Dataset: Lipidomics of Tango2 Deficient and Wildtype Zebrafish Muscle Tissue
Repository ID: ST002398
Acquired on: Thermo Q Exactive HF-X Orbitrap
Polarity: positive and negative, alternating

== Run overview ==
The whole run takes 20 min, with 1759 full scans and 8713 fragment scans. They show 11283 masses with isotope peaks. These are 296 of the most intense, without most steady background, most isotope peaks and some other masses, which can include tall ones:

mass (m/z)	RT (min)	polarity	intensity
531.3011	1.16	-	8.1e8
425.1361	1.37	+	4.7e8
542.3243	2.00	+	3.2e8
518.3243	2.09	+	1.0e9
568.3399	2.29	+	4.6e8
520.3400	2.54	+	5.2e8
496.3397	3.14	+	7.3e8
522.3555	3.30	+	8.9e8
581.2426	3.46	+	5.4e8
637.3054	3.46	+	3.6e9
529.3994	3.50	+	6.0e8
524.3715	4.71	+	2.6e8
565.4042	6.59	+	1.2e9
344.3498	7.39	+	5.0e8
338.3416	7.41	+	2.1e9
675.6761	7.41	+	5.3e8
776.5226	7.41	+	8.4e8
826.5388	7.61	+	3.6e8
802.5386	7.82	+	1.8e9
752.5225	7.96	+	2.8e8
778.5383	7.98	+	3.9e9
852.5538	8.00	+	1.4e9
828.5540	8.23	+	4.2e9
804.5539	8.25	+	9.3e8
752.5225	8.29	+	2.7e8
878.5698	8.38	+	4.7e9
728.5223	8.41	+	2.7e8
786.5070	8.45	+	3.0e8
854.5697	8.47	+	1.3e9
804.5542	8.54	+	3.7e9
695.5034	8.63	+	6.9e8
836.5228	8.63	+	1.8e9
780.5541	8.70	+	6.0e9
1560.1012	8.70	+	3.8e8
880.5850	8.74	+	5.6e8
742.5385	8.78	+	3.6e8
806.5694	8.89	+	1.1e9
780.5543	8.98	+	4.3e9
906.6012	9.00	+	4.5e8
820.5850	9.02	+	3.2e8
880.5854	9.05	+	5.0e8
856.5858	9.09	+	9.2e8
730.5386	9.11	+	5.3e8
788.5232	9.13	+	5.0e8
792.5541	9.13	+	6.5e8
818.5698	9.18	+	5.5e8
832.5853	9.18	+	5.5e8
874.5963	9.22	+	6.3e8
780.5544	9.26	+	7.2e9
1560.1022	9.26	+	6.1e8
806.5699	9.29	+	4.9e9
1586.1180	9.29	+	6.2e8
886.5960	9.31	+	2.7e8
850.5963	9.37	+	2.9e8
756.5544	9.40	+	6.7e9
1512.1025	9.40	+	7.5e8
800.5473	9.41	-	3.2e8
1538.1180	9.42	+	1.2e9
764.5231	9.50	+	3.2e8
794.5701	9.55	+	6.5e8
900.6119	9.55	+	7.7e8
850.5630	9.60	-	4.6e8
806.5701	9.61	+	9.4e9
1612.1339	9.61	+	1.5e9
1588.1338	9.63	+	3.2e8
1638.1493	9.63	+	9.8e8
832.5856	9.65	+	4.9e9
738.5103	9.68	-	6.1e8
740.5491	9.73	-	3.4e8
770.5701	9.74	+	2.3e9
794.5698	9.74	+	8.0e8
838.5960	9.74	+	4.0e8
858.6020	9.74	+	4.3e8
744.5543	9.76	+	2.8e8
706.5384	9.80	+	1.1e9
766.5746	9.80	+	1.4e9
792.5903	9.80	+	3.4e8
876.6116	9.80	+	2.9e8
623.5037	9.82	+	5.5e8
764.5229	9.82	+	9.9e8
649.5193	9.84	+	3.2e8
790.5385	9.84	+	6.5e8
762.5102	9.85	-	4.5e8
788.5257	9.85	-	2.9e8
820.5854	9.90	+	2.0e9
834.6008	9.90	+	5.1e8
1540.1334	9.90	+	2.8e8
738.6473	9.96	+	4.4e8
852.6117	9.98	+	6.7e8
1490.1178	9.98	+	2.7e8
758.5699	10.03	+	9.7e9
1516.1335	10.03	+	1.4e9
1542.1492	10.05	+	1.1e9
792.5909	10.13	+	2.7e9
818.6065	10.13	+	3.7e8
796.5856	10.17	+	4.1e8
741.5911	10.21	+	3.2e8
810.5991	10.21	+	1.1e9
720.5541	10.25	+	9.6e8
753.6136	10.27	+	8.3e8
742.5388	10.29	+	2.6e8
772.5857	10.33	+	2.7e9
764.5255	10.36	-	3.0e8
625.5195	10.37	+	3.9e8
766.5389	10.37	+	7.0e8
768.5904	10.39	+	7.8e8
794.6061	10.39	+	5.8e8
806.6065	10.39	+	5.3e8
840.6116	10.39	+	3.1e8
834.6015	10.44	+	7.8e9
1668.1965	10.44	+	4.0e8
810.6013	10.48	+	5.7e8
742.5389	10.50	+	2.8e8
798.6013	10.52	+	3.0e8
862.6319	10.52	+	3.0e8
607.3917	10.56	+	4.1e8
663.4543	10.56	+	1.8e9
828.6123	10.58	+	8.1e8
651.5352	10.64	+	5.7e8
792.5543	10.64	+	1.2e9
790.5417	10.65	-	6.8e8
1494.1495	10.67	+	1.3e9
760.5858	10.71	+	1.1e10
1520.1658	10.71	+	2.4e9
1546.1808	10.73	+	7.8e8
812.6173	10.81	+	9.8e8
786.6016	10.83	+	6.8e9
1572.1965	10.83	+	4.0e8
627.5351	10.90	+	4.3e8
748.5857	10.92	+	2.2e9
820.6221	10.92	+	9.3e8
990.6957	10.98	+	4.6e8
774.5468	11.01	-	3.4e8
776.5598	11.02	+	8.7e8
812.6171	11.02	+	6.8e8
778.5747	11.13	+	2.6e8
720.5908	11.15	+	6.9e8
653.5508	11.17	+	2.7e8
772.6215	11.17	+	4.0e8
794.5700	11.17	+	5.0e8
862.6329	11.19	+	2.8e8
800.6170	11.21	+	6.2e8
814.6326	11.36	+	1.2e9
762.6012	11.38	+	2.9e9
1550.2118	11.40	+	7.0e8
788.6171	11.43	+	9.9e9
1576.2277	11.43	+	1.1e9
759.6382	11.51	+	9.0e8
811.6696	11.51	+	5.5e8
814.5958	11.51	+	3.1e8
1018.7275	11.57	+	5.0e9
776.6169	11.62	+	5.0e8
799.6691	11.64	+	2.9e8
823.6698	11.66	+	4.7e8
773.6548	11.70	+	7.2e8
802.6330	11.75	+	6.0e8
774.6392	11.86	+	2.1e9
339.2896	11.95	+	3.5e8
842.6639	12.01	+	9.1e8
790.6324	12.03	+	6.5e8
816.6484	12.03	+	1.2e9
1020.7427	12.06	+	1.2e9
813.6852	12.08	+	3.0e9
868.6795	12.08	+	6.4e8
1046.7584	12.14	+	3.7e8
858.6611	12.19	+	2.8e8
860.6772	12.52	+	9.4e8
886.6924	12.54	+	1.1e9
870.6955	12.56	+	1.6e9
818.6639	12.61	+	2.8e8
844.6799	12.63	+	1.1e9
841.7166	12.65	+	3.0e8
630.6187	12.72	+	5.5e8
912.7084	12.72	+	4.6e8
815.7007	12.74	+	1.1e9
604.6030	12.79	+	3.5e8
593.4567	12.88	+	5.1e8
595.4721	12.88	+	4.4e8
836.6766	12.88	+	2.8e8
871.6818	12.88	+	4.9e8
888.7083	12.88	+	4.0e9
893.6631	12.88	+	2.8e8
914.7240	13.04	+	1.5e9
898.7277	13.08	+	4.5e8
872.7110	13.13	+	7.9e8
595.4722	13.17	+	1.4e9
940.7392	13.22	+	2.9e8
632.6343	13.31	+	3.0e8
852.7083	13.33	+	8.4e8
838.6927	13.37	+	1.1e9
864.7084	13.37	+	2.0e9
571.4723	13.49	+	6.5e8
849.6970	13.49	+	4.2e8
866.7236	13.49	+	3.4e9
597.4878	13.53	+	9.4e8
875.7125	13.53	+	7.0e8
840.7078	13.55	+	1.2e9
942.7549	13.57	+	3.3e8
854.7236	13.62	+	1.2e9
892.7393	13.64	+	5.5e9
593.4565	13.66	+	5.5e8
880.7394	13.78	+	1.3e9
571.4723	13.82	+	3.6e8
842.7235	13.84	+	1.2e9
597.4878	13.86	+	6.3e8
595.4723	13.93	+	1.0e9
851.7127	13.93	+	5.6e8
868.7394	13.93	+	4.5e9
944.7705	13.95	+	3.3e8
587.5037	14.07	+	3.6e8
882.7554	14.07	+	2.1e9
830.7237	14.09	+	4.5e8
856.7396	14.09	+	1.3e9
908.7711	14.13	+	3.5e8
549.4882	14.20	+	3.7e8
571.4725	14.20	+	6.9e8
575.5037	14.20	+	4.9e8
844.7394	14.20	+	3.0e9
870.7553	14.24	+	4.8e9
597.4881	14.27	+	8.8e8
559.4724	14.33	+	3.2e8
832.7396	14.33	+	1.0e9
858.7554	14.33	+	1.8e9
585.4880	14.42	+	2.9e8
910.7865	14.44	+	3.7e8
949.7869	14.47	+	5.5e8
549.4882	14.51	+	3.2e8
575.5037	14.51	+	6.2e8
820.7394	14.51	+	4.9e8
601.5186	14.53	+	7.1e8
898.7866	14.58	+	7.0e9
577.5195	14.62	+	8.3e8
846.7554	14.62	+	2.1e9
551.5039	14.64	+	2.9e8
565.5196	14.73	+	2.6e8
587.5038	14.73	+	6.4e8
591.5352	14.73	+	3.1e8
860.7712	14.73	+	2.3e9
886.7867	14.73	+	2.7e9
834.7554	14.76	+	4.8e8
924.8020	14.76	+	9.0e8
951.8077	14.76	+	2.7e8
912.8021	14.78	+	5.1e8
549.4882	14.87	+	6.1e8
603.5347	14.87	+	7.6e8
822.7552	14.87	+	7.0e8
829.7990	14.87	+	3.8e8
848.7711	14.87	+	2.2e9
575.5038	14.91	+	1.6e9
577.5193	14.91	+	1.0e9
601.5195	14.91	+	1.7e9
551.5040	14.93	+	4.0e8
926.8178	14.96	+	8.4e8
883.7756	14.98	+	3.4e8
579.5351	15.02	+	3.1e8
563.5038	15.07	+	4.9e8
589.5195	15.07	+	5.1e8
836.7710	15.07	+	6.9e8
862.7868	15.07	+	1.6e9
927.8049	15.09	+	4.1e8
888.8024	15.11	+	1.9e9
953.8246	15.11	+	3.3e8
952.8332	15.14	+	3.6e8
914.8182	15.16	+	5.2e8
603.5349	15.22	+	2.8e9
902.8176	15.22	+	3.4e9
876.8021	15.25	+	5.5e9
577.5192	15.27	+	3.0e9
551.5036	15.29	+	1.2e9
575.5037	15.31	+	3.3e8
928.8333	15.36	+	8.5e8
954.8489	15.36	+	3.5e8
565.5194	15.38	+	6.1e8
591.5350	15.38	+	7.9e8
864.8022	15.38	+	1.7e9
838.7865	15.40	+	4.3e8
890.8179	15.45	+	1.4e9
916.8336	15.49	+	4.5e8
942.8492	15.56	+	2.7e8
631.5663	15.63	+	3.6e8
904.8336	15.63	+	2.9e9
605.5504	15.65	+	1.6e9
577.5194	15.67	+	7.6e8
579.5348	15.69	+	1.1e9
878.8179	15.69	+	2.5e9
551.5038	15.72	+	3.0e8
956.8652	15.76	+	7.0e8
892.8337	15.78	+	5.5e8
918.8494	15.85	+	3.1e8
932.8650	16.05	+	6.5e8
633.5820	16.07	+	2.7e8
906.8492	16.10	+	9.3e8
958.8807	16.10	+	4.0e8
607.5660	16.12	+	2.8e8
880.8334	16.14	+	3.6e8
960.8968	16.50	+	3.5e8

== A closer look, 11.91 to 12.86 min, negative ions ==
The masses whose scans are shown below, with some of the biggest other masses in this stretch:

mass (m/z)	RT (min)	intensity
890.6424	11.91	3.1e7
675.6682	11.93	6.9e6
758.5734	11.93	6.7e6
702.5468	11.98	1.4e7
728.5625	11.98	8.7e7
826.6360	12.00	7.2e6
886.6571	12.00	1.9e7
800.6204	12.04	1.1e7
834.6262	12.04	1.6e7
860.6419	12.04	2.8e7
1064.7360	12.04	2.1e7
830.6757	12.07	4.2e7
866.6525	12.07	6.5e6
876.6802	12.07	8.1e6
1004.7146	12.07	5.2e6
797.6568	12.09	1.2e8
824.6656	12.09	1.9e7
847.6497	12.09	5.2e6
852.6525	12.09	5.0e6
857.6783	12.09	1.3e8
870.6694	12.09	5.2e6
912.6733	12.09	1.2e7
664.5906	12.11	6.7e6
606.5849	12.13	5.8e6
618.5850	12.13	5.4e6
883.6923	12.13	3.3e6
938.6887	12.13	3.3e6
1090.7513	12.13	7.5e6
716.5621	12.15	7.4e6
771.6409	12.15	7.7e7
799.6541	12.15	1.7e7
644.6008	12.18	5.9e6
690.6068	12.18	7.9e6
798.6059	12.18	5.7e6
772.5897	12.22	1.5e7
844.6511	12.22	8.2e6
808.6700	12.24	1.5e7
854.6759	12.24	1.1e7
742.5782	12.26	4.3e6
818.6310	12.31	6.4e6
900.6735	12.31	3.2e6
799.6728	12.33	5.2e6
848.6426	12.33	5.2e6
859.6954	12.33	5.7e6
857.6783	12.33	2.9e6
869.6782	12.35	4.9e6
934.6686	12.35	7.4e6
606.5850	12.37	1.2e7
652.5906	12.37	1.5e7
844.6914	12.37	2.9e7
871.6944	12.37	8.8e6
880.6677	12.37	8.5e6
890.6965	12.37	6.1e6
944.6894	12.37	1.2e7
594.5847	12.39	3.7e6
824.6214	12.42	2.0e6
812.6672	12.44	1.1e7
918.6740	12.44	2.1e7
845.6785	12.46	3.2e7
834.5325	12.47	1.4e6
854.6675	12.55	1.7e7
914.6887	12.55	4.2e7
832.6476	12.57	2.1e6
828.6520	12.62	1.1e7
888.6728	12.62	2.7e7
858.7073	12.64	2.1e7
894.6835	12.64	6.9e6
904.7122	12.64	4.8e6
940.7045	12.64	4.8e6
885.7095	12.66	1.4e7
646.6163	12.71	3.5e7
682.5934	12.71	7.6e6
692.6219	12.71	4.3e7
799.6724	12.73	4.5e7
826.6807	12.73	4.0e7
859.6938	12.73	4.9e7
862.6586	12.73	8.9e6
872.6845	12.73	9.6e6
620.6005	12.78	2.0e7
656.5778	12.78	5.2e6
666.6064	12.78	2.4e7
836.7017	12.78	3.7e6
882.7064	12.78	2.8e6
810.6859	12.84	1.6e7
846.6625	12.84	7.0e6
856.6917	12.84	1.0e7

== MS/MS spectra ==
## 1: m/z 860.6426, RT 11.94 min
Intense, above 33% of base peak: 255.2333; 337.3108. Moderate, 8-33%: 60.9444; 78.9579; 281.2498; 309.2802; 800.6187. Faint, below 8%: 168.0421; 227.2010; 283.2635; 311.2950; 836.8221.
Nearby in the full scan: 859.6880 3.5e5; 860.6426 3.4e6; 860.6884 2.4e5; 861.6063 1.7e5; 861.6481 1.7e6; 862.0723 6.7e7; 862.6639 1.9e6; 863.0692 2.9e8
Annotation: Level 3: PC 16:0_22:1 | C46H90NO8P | [M+HCOO]-. Double-bond positions are not determined.

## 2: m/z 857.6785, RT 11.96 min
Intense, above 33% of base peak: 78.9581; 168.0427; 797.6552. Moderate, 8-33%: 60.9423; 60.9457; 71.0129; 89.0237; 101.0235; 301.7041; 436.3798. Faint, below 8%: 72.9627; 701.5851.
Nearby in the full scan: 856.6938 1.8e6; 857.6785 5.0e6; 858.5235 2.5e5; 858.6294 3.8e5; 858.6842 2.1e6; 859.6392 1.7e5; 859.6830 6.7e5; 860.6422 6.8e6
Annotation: Lipid: SM 42:2;O2 (C47H93N2O6P, [M+HCOO]-).

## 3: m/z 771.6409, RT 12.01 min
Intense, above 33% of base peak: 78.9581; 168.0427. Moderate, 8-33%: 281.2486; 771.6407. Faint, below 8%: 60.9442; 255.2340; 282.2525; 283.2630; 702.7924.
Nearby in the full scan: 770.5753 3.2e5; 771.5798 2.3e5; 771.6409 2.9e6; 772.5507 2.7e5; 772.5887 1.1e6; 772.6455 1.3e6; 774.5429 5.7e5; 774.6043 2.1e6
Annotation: Ion formula probably C44H88N2O6P-.

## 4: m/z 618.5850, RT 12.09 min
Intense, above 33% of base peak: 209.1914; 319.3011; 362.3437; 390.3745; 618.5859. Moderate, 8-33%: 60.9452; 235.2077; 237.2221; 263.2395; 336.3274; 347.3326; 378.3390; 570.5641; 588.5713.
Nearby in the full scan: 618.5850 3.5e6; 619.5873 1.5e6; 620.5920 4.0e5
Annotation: Composition C40H76NO3-; not identified further. Class: Sphingolipids.

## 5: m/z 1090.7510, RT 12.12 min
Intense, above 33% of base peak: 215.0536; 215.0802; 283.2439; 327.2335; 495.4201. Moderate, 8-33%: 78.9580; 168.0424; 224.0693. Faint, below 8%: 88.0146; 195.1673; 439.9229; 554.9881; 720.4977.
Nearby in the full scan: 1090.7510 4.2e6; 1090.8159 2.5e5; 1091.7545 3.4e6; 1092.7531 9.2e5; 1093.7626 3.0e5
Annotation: Lipid PC 56:12 (C64H104NO8P, [M+HCOO]-); chains and positions are not fixed.

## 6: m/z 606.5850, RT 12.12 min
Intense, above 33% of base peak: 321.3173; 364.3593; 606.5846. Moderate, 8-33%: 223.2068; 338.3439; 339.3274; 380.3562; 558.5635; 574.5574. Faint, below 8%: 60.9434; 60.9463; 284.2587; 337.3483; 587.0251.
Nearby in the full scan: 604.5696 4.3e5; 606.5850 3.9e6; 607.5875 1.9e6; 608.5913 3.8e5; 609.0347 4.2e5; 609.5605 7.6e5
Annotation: Composition C39H76NO3-; not identified further.

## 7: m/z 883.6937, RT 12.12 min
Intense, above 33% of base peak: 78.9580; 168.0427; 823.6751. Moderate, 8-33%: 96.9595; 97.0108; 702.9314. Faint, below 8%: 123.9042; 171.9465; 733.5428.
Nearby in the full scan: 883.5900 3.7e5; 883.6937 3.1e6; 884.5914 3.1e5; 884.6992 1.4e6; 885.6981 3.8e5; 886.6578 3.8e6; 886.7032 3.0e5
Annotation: sphingomyelin; SM 44:3;O2; C49H95N2O6P; [M+HCOO]-.

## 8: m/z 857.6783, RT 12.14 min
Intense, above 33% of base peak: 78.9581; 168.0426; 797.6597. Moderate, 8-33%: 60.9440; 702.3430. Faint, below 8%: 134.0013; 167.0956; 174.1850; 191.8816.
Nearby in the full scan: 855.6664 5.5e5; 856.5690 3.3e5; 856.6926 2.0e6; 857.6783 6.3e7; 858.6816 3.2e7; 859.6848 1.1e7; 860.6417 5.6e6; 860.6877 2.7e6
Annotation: [M+HCOO]- of SM 42:2;O2, C47H93N2O6P (rule-based lipid annotation).

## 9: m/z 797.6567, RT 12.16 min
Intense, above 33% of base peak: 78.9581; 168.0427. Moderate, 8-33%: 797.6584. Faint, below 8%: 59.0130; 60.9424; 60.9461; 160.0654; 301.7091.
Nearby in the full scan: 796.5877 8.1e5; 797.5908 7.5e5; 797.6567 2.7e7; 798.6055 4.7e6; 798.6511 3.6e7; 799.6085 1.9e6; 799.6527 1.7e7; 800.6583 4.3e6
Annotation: Appears at about the same time as scan 2, whose fragments include this mass, so it may be a piece broken off in the ion source. Going by this scan only: Ion formula probably C46H90N2O6P-. This ion alone may not settle the call.

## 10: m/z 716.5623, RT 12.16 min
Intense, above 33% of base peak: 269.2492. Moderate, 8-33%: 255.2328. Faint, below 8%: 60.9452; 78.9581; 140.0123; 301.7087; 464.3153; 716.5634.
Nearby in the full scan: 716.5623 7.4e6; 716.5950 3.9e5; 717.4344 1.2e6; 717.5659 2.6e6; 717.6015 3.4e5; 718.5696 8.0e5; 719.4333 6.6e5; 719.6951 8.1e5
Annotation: Likely formula C40H80NO7P ([M-H]-, ion C40H79NO7P-).

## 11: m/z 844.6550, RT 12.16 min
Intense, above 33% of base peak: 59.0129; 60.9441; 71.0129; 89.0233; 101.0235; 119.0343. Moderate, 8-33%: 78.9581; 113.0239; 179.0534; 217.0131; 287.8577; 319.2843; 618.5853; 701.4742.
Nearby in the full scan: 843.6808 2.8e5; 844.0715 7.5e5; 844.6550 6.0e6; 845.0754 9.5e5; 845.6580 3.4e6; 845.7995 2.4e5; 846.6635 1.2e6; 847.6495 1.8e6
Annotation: Ion formula probably C47H90NO11-. A better scan would help confirm this.

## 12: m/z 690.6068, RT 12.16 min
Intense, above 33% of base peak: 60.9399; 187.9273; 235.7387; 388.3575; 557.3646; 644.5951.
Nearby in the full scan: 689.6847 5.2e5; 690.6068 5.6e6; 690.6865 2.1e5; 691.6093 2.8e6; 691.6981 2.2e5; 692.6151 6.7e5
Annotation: Likely inorganic or metal-containing ion.

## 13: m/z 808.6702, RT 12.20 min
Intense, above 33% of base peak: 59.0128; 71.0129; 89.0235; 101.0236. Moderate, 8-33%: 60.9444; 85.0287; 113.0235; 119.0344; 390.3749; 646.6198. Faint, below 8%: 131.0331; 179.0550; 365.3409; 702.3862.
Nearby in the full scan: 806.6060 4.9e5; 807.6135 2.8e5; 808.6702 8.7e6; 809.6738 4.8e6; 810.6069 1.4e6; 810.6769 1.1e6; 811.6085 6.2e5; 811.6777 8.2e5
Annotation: Neutral losses: C6H10O5 to 646.6198. Ion formula probably C48H90NO8-. This ion alone may not settle the call.

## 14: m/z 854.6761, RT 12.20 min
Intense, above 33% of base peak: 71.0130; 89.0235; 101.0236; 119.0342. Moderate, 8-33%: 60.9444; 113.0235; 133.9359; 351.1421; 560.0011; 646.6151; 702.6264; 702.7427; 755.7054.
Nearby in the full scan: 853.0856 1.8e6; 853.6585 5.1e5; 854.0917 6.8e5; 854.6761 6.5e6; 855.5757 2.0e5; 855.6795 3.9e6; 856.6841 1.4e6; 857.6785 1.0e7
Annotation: Ion formula probably C49H92NO10-.

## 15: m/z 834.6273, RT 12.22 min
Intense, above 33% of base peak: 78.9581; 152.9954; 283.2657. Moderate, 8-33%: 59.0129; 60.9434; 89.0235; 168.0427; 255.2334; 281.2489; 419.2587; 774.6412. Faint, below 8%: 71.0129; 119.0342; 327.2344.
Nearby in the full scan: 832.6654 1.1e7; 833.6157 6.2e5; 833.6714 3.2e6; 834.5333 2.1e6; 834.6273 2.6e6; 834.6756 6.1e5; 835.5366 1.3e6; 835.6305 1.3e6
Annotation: Composition C45H89NO10P-; not identified further. Class: Glycerophospholipids. A better scan would help confirm this. The spectrum may be mixed.

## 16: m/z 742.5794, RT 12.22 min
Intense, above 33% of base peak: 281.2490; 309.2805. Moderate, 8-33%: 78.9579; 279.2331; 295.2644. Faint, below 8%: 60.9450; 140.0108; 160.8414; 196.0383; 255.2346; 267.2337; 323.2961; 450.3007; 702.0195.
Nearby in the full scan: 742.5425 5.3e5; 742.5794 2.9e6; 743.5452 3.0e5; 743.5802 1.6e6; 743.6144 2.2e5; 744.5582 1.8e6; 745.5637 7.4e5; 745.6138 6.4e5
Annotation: Likely formula C42H82NO7P ([M-H]-, ion C42H81NO7P-). Class: Glycerophospholipids.

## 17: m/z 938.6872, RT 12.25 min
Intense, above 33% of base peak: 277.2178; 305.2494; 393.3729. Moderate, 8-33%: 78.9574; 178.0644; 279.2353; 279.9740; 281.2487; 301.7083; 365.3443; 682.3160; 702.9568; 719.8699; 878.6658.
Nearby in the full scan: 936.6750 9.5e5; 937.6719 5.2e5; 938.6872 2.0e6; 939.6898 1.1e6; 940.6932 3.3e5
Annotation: Fragments are those of a phosphatidylcholine. Mass fits PC 44:4, C52H96NO8P, as [M+HCOO]-. Sum composition; the individual chains are not resolved.

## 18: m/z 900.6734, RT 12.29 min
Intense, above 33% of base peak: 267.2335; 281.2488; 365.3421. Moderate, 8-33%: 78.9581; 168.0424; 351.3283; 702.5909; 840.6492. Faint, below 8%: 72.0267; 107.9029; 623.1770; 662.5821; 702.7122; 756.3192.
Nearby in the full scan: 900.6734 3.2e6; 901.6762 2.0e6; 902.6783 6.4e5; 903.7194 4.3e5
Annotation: phosphatidylcholine; PC 41:2; C49H94NO8P; [M+HCOO]-. Only the total of carbons and double bonds is known.

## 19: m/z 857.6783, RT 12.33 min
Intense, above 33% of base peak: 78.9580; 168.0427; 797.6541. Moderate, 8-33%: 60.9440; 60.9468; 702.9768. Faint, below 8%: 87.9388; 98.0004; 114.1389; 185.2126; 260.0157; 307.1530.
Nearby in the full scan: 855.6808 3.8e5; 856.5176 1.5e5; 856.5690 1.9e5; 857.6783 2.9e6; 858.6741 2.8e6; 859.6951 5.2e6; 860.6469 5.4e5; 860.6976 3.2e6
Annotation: Lipid: SM 42:2;O2 (C47H93N2O6P, [M+HCOO]-).

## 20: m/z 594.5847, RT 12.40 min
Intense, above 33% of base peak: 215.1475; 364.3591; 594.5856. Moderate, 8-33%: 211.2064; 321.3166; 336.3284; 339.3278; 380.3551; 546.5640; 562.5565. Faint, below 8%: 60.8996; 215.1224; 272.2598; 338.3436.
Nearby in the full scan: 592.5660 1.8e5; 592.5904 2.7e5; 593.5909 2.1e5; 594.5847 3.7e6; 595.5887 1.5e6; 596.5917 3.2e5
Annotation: Likely formula C38H77NO3 ([M-H]-, ion C38H76NO3-).

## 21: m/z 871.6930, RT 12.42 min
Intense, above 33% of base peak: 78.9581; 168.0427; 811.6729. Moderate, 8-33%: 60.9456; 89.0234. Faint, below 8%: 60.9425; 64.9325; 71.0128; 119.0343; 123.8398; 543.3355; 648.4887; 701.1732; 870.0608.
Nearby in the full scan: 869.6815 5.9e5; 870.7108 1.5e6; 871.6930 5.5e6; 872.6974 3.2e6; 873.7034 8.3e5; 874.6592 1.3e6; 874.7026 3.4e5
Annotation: SM 43:2;O2, C48H95N2O6P, [M+HCOO]-; sphingomyelin by its class-specific fragments.

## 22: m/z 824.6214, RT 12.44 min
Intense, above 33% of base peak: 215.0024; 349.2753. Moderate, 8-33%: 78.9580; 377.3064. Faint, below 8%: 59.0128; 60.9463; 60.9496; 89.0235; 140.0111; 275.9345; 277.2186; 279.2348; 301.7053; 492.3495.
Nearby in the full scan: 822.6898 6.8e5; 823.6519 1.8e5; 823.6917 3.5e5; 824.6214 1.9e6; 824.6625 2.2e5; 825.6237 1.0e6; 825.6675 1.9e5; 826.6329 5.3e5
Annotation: Ion formula probably C45H85F3NO8-. This ion alone may not settle the call.

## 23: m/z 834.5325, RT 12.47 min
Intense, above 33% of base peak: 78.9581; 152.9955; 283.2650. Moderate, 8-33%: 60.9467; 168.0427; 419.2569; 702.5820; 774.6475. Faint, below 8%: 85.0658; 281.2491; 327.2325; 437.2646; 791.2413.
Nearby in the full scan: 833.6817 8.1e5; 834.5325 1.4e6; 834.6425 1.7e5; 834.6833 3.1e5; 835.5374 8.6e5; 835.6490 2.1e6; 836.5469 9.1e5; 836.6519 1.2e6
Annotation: Likely formula C46H78NO10P ([M-H]-, ion C46H77NO10P-).

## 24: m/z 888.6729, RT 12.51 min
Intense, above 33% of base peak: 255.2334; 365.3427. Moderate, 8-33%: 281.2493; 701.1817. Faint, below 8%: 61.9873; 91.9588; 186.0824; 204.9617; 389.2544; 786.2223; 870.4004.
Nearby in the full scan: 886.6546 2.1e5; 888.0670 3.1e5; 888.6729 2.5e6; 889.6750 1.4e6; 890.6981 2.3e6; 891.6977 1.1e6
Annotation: Ion formula probably C49H95NO10P-.

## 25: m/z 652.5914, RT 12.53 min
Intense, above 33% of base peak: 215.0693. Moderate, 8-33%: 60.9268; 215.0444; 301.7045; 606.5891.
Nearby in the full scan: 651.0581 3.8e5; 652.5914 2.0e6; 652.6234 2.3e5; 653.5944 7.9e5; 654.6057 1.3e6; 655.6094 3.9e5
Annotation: Ion formula probably C40H78NO5-. A better scan would help confirm this.

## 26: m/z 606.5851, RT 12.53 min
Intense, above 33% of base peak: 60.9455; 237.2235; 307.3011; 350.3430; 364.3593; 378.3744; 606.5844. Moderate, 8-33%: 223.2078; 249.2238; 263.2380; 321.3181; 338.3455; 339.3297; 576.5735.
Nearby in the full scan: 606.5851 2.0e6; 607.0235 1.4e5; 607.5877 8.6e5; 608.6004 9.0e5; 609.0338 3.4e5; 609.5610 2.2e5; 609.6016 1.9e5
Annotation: Likely the lipid Cer 39:1;O2 (C39H77NO3, [M-H]-). A better scan would help confirm this.

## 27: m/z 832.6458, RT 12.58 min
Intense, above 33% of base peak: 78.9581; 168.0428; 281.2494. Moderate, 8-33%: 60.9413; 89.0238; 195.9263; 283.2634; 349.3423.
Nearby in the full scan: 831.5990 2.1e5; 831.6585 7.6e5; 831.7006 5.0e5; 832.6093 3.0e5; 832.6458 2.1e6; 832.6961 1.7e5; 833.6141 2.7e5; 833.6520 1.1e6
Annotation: Ion formula probably C46H91NO9P-.

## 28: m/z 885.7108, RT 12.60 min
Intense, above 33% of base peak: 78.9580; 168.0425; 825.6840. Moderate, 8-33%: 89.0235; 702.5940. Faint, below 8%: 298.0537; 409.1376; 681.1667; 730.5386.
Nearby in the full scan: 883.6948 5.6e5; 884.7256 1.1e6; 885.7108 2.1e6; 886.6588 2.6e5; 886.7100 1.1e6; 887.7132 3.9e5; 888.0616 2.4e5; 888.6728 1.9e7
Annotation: Level 3: SM 44:2;O2 | C49H97N2O6P | [M+HCOO]-.

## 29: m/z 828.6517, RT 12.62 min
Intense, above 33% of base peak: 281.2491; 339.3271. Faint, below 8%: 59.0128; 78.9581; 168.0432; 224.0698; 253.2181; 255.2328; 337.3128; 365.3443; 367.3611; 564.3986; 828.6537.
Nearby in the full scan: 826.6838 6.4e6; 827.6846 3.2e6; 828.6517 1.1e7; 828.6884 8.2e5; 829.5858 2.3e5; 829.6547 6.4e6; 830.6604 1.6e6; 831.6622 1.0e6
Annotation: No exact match. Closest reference: PE 40:1 ([M-H]- 800.6175), shifted by +28.0313 (+C2H4). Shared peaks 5, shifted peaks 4. So [M-H]- of C47H92NO8P. The formula is firmer than the structure.

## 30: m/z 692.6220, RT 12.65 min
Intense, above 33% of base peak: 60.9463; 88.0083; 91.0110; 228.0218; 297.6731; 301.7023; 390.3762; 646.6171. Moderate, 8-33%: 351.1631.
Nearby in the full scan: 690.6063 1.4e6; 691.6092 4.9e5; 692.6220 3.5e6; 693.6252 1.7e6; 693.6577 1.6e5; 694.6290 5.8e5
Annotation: Neutral losses: CH2O2 to 646.6171. Ion formula probably C43H82NO5-. Some main peaks are unassigned, so the spectrum may be mixed.

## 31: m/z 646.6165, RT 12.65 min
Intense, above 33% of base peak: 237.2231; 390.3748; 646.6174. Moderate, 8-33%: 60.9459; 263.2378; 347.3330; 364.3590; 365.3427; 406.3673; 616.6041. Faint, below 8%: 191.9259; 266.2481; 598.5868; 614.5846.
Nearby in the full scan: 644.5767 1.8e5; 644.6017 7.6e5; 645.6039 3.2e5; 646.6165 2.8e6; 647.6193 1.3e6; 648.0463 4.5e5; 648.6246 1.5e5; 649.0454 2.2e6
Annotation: Comes out with scan 30, and together they fit one molecule, C42H81NO3, as [M+HCOO]- there and [M-H]- here. The ion is then C42H80NO3-.

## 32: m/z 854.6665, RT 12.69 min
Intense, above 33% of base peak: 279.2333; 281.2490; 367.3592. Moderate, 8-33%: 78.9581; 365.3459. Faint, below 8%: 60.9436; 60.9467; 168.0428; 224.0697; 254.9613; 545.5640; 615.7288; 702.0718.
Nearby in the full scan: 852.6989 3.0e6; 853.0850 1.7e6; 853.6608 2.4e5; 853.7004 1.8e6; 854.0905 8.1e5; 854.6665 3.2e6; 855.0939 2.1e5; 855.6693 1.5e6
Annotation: Likely formula C49H94NO8P ([M-H]-, ion C49H93NO8P-).
Ranked candidates for C49H94NO8P [M-H]-: CCCCCC=CCC=CCCCCCCCC(=O)OCC(COP(=O)(O)OCCN(C)C)OC(=O)CCCCCCCCCCCCCCCCCCCCCCC: 0.19; CCCCCC=CCC=CCCCCCCCC(=O)OC(COC(=O)CCCCCCCCCCCCCCCCCCCCCCC)COP(=O)(O)OCCN(C)C: 0.19; other: 0.62

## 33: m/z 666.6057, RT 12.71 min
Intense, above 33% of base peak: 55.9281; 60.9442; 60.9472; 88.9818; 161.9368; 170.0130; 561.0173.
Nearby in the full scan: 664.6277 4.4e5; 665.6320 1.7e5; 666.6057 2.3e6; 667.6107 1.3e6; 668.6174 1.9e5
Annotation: Likely inorganic or metal-containing ion.

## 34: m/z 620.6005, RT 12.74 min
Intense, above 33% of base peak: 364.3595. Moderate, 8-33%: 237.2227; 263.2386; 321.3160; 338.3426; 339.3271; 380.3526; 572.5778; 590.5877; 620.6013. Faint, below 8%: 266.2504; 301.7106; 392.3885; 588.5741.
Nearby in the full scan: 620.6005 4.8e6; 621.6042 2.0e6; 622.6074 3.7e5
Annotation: Tentatively the lipid Cer 40:1;O2 (C40H79NO3, [M-H]-).

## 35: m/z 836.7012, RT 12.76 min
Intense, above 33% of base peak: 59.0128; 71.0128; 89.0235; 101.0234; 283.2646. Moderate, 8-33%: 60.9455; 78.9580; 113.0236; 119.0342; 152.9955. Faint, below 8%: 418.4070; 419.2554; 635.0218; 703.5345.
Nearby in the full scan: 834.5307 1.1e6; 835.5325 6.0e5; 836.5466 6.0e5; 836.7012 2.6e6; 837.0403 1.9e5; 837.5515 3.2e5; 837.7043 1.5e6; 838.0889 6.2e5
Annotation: Ion formula probably C50H94NO8-. This ion alone may not settle the call.

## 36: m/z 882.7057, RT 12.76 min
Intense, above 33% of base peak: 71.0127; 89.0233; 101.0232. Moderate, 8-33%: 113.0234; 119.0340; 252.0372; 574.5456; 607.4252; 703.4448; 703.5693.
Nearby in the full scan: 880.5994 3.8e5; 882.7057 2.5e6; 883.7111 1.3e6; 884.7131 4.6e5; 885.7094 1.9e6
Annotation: Ion formula probably C51H96NO10-. A better scan would help confirm this.

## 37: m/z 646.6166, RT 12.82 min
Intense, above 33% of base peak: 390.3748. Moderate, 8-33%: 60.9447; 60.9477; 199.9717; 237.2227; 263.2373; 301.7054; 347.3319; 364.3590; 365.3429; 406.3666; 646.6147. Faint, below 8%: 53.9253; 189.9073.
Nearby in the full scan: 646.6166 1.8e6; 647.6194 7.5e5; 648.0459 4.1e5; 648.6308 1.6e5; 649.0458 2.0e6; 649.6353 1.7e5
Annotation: Appears at about the same time as scan 30, and the two masses fit one molecule, C42H81NO3, as [M+HCOO]- there and [M-H]- here. Without that clue: Candidate ion formulas, none certain: C42H80NO3-, score 0.46. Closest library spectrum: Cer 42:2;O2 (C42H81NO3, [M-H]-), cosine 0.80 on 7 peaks; too weak to name it.

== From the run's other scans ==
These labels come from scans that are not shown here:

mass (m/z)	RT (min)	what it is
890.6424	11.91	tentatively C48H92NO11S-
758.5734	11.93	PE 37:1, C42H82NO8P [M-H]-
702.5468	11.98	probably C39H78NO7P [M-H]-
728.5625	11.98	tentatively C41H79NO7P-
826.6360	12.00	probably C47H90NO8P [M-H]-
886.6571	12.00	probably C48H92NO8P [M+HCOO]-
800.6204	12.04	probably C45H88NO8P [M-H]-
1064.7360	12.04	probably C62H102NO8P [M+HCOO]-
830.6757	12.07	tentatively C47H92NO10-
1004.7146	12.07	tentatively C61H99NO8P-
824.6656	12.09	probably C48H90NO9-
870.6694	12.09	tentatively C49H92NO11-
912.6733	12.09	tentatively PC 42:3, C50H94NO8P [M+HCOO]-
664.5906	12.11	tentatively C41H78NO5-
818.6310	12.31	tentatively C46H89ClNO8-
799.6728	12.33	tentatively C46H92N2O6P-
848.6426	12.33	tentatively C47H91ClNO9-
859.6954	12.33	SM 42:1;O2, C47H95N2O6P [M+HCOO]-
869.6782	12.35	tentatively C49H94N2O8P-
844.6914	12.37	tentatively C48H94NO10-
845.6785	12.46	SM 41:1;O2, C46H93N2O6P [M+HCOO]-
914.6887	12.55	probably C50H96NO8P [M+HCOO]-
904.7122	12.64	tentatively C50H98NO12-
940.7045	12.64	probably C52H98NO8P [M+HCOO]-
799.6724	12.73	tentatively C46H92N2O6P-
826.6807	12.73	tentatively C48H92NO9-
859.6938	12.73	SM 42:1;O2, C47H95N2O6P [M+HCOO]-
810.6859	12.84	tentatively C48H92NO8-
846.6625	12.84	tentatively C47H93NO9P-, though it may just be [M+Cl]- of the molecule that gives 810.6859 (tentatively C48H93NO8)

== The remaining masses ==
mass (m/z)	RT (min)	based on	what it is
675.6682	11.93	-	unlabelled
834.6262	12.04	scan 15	probably C45H89NO10P- (the spectrum may be mixed)
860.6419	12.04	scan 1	PC 16:0_22:1, C46H90NO8P [M+HCOO]-
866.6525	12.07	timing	probably [M+Cl]- of the molecule that gives 830.6757 (tentatively C47H93NO10)
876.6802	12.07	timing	probably [M+HCOO]- of the molecule that gives 830.6757 (tentatively C47H93NO10)
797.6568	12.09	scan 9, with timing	C46H90N2O6P-, probably an in-source fragment of the molecule that gives 857.6783 (SM 42:2;O2)
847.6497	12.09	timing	probably [M+Cl]- of the molecule that gives 857.6783 (SM 42:2;O2)
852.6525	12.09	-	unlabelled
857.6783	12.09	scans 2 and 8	SM 42:2;O2, C47H93N2O6P [M+HCOO]-
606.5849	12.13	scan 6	C39H76NO3-
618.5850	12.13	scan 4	C40H76NO3-
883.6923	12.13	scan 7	SM 44:3;O2, C49H95N2O6P [M+HCOO]-
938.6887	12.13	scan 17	PC 44:4, C52H96NO8P [M+HCOO]-
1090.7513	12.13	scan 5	PC 56:12, C64H104NO8P [M+HCOO]-
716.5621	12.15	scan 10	probably C40H80NO7P [M-H]-
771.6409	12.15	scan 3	tentatively C44H88N2O6P-
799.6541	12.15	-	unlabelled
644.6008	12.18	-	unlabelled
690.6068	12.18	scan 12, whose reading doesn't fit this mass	unlabelled
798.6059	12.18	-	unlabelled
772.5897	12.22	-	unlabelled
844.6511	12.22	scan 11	tentatively C47H90NO11-
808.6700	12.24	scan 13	tentatively C48H90NO8-
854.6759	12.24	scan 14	tentatively C49H92NO10-
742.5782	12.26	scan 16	probably C42H82NO7P [M-H]-
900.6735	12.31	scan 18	PC 41:2, C49H94NO8P [M+HCOO]-
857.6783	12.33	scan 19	SM 42:2;O2, C47H93N2O6P [M+HCOO]-
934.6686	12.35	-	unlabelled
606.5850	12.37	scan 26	likely Cer 39:1;O2, C39H77NO3 [M-H]-
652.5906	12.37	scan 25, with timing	probably [M+HCOO]- of the molecule that gives 606.5850 (likely Cer 39:1;O2)
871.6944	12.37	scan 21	SM 43:2;O2, C48H95N2O6P [M+HCOO]-
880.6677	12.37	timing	probably [M+Cl]- of the molecule that gives 844.6914 (tentatively C48H95NO10)
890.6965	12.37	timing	probably [M+HCOO]- of the molecule that gives 844.6914 (tentatively C48H95NO10)
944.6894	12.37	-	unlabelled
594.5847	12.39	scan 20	probably C38H77NO3 [M-H]-
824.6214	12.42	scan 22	tentatively C45H85F3NO8-
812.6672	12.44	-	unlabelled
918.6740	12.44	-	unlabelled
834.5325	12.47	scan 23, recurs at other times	probably C46H78NO10P [M-H]- (perhaps background, or a peak's tail)
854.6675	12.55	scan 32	probably C49H94NO8P [M-H]-
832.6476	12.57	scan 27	tentatively C46H91NO9P-
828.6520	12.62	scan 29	probably C47H92NO8P [M-H]-
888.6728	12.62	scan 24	tentatively C49H95NO10P-
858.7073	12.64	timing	probably [M-H]- of the molecule that gives 904.7122 (tentatively C49H97NO10)
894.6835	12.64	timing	probably [M+Cl]- of the molecule that gives 904.7122 (tentatively C49H97NO10)
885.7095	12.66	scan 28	SM 44:2;O2, C49H97N2O6P [M+HCOO]-
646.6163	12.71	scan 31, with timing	probably [M-H]- of the molecule that gives 692.6219 (tentatively C42H81NO3)
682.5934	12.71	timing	probably [M+Cl]- of the molecule that gives 692.6219 (tentatively C42H81NO3)
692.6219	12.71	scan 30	tentatively C43H82NO5- (the spectrum may be mixed), which with 646.6163 and 682.5934 fits [M+HCOO]- of C42H81NO3
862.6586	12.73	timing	probably [M+Cl]- of the molecule that gives 826.6807 (tentatively C48H93NO9)
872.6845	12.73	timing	probably [M+HCOO]- of the molecule that gives 826.6807 (tentatively C48H93NO9)
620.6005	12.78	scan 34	tentatively Cer 40:1;O2, C40H79NO3 [M-H]-
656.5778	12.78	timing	probably [M+Cl]- of the molecule that gives 620.6005 (tentatively Cer 40:1;O2)
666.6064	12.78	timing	probably [M+HCOO]- of the molecule that gives 620.6005 (tentatively Cer 40:1;O2)
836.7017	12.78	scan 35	tentatively C50H94NO8-
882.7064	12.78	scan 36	tentatively C51H96NO10-
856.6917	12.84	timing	probably [M+HCOO]- of the molecule that gives 810.6859 (tentatively C48H93NO8)

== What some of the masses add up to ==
- At 12.07 min, 3 masses probably come from one molecule, C47H93NO10: 830.6757 [M-H]-, 876.6802 [M+HCOO]- and 866.6525 [M+Cl]-.
- At 12.09 min, 3 masses probably come from one molecule, SM 42:2;O2 (C47H93N2O6P): 857.6783 [M+HCOO]-, 847.6497 [M+Cl]- and 797.6568 fragment.
- At 12.37 min, 2 masses probably come from one molecule, likely Cer 39:1;O2 (C39H77NO3): 606.5850 [M-H]- and 652.5906 [M+HCOO]-.
- At 12.37 min, 3 masses probably come from one molecule, C48H95NO10: 844.6914 [M-H]-, 890.6965 [M+HCOO]- and 880.6677 [M+Cl]-.
- At 12.64 min, 3 masses probably come from one molecule, C49H97NO10: 904.7122 [M+HCOO]-, 858.7073 [M-H]- and 894.6835 [M+Cl]-.
- At 12.71 min, 3 masses probably come from one molecule, C42H81NO3: 692.6219 [M+HCOO]-, 646.6163 [M-H]- and 682.5934 [M+Cl]-.
- At 12.73 min, 3 masses probably come from one molecule, C48H93NO9: 826.6807 [M-H]-, 872.6845 [M+HCOO]- and 862.6586 [M+Cl]-.
- At 12.78 min, 3 masses probably come from one molecule, tentatively Cer 40:1;O2 (C40H79NO3): 620.6005 [M-H]-, 666.6064 [M+HCOO]- and 656.5778 [M+Cl]-.
- At 12.84 min, 2 masses probably come from one molecule, C48H93NO8: 810.6859 [M-H]- and 856.6917 [M+HCOO]-.